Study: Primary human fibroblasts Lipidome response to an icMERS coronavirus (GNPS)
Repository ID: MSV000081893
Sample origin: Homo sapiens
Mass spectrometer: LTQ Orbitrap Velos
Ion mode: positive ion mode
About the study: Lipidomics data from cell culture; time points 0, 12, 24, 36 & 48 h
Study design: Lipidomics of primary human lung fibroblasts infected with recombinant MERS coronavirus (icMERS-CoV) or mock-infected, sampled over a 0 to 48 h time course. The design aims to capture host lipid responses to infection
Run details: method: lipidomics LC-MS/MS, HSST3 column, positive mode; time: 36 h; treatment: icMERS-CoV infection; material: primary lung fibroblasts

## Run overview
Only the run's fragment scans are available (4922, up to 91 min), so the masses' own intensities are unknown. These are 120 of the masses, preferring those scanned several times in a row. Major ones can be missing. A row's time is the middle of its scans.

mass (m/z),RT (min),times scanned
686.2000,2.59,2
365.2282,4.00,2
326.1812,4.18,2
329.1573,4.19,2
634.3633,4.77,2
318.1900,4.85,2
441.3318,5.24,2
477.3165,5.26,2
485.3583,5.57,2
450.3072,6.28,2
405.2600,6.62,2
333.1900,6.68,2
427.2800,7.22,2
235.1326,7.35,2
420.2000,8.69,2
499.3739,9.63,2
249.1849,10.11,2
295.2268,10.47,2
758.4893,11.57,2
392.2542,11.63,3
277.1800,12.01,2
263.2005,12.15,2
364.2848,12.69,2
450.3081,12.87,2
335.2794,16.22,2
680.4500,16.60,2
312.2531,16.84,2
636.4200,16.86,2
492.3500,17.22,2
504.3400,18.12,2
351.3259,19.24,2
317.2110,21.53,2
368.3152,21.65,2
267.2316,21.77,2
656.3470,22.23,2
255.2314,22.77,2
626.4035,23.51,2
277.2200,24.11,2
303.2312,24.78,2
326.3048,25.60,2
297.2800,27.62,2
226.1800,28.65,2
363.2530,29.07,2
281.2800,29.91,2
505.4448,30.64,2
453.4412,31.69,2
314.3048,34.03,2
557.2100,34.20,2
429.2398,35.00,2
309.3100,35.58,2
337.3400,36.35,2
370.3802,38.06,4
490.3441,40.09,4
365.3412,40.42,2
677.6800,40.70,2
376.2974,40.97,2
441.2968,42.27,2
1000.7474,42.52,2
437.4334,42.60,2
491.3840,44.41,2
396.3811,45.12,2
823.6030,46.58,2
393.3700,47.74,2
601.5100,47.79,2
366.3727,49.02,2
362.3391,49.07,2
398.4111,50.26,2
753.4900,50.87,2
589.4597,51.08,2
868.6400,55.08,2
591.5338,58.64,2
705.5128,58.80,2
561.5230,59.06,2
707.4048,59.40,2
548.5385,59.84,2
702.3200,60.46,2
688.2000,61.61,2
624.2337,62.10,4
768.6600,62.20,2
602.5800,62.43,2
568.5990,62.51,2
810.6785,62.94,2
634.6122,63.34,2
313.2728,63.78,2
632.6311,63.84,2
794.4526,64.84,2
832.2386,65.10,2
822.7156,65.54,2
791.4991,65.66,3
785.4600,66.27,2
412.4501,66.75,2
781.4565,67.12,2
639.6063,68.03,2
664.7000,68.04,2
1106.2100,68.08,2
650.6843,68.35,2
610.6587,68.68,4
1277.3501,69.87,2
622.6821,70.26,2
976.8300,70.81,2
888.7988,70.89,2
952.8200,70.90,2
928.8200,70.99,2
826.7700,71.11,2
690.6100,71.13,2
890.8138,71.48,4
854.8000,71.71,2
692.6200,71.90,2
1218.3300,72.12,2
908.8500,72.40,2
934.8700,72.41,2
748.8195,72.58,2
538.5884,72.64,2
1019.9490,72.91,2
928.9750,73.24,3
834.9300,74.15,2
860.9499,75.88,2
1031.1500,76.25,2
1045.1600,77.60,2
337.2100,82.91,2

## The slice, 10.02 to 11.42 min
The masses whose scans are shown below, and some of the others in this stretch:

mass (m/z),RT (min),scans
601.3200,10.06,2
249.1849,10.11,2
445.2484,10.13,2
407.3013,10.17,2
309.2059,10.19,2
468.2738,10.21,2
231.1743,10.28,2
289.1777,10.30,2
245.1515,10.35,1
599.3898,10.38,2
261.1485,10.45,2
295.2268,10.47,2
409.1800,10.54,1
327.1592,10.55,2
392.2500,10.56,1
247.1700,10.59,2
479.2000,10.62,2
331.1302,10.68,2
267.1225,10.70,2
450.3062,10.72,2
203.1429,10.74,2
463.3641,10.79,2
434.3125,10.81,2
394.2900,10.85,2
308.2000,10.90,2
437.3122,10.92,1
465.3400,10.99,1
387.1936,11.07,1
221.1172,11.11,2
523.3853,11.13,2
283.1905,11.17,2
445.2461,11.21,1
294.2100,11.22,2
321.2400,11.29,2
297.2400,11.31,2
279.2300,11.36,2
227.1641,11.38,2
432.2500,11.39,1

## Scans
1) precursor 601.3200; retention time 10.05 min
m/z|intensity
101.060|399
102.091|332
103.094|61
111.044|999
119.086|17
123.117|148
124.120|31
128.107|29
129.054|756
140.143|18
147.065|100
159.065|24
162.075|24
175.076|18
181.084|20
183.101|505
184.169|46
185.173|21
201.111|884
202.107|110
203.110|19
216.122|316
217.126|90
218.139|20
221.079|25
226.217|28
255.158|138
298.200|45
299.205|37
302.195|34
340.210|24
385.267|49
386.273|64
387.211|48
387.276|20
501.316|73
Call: [M+H]+ of C30H48O12; probably (AA-BD)3 cyclic, O=C1CCCCC(=O)OCCCCOC(=O)CCCCC(=O)OCCCCOC(=O)CCCCC(=O)OCCCCO1 or a near isomer. Confidence 0.78.
Candidates for C30H48O12 [M+H]+, with the chance of each:
- (AA-BD)3 cyclic, O=C1CCCCC(=O)OCCCCOC(=O)CCCCC(=O)OCCCCOC(=O)CCCCC(=O)OCCCCO1 (17%)
- other (83%)

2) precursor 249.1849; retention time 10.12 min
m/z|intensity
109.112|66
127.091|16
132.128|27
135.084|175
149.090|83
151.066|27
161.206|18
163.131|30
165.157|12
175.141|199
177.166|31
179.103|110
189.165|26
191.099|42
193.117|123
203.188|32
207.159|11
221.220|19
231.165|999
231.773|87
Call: Composition C16H25O2+; not identified further. This scan alone may not settle the call. Much of the strong signal is not assigned to this ion.

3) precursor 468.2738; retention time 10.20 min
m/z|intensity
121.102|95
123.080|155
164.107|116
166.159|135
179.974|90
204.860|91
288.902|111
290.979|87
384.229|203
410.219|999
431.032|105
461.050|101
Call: Low-mass fragments fit 166.159 C11H20N+, 121.102 C9H13+. No confident formula. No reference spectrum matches.

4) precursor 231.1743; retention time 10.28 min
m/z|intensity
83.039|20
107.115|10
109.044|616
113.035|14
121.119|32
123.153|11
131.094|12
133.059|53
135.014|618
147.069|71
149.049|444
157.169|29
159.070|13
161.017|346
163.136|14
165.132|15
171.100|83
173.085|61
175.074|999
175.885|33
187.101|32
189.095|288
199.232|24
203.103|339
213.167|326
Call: Composition C16H23O+; not identified further. This scan alone may not settle the call. Much of the strong signal is not assigned to this ion.

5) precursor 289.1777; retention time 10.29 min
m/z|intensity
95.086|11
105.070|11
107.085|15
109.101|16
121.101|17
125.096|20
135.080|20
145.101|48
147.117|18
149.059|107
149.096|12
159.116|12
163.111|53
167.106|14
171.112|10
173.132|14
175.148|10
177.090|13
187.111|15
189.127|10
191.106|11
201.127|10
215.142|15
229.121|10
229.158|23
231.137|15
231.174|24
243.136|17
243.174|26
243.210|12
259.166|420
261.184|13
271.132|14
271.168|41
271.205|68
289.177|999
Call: Precursor loses CH2O to 259.166. Ion formula probably C18H25O3+. This scan alone may not settle the call.

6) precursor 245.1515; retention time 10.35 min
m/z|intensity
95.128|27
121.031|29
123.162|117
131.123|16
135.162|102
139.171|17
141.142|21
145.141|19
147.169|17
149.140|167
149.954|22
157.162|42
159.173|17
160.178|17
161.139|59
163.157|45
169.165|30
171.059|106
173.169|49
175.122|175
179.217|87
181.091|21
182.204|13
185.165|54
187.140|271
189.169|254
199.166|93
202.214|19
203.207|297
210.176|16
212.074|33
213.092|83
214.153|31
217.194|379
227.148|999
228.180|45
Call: No confident formula. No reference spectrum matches.

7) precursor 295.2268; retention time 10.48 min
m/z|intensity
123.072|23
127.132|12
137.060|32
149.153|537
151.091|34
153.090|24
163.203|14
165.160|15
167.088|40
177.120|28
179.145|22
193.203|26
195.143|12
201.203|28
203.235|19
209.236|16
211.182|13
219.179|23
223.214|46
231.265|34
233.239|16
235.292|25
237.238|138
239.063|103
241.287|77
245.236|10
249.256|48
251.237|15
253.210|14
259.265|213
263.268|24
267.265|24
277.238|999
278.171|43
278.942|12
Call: Composition C18H31O3+; not identified further. This scan alone may not settle the call. Much of the strong signal is not assigned to this ion.

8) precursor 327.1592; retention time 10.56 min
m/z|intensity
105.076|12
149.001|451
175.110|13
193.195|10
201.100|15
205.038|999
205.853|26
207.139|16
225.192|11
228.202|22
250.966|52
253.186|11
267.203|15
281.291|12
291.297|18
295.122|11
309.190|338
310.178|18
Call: Composition C20H23O4+; not identified further. This scan alone may not settle the call. Much of the strong signal is not assigned to this ion.

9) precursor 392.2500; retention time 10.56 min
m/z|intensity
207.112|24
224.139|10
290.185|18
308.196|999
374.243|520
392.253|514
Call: Ion formula probably C21H34N3O4+. This scan alone may not settle the call. Confidence 0.66.

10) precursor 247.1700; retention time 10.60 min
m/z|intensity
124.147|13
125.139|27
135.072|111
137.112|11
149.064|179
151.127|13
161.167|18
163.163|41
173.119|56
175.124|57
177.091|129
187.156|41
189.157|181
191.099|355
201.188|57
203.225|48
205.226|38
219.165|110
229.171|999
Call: Composition C16H23O2+; not identified further. This scan alone may not settle the call. Much of the strong signal is not assigned to this ion.

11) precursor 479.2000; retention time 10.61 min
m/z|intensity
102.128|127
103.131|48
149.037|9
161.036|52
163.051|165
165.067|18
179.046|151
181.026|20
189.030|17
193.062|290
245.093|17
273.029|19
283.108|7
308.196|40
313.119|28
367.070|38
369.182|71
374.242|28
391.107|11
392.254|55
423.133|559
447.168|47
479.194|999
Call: Peaks explained: 423.133 C17H29O8P2+, 193.062 C7H14O4P+. Ion formula probably C21H37O8P2+. Confidence 0.63.

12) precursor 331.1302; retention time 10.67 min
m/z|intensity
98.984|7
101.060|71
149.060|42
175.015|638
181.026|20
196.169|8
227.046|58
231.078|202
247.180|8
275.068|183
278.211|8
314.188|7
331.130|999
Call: Precursor loses C4H8 to 275.068. Assigned product ions: 275.068 C11H16O6P+, 231.078 C10H16O4P+, 175.015 C6H8O4P+, 101.060 C5H9O2+. Ion formula probably C15H24O6P+. Confidence 0.50.
Candidates for C15H23O6P [M+H]+, with the chance of each:
- CCCCOP(=O)(OCC1(CO)COC1)Oc1ccccc1 (in silico) (15%)
- other (85%)

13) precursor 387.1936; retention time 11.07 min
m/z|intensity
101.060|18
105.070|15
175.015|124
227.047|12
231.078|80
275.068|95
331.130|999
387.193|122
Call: Precursor loses C4H8 to 331.130. Tentative formulas, best first: C19H32O6P+ 0.13. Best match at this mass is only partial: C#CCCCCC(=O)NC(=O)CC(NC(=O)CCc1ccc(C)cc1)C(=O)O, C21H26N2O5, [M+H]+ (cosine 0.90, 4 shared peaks).

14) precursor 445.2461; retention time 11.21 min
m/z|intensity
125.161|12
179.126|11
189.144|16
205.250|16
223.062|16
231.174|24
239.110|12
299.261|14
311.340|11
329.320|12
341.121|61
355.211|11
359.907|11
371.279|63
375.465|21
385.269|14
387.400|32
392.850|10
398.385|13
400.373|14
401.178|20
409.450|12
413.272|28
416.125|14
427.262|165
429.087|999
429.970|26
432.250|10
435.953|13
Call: Reads as siloxane background ion. This scan alone may not settle the call. Confidence 0.89.

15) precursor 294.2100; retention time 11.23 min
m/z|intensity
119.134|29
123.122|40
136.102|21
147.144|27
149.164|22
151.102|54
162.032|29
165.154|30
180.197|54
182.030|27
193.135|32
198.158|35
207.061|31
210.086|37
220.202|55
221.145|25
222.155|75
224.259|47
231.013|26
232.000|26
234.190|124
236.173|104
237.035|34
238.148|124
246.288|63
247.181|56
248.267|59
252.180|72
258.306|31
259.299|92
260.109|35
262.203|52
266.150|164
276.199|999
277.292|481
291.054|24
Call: Precursor loses H2O to 276.199, C4H8 to 238.148, C2H4O2 to 234.190. No confident formula. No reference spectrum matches.

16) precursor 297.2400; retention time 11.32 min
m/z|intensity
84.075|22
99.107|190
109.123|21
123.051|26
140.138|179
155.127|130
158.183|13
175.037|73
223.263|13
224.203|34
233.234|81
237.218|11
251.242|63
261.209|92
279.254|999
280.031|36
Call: Composition C18H33O3+; not identified further. This scan alone may not settle the call. Much of the strong signal is not assigned to this ion.

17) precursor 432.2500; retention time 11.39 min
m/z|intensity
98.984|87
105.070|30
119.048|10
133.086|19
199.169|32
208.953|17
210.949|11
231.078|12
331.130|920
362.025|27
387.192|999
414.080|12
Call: Precursor loses C2H7N to 387.192. Tentative formulas, best first: C21H39NO6P+ 0.36. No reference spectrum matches.

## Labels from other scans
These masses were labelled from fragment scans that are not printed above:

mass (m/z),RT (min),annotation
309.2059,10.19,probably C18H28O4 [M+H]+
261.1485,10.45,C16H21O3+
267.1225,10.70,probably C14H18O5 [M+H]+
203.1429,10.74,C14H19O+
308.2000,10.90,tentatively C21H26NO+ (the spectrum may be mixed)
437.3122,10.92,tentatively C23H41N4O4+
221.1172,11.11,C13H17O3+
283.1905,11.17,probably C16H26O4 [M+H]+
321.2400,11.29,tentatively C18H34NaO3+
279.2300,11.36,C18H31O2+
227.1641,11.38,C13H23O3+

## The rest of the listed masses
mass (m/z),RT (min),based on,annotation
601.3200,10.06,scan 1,"likely (AA-BD)3 cyclic or an isomer, C30H48O12 [M+H]+, usually a lab contaminant"
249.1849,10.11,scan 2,probably C16H25O2+ (the spectrum may be mixed)
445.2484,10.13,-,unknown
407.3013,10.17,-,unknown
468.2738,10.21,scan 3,unknown
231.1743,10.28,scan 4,probably C16H23O+ (the spectrum may be mixed)
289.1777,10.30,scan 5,tentatively C18H25O3+
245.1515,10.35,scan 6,unknown
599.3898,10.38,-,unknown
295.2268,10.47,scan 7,probably C18H31O3+ (the spectrum may be mixed)
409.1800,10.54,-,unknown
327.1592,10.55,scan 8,probably C20H23O4+ (the spectrum may be mixed)
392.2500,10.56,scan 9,tentatively C21H34N3O4+
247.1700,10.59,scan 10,probably C16H23O2+ (the spectrum may be mixed)
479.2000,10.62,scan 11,tentatively C21H37O8P2+
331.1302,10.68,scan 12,tentatively C15H24O6P+
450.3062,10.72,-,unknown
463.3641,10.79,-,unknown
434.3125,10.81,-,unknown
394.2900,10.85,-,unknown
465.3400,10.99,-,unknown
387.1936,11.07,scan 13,unknown
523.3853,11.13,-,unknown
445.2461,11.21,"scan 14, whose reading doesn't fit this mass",unknown
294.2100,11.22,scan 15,unknown
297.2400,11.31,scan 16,probably C18H33O3+ (the spectrum may be mixed)
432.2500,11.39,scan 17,unknown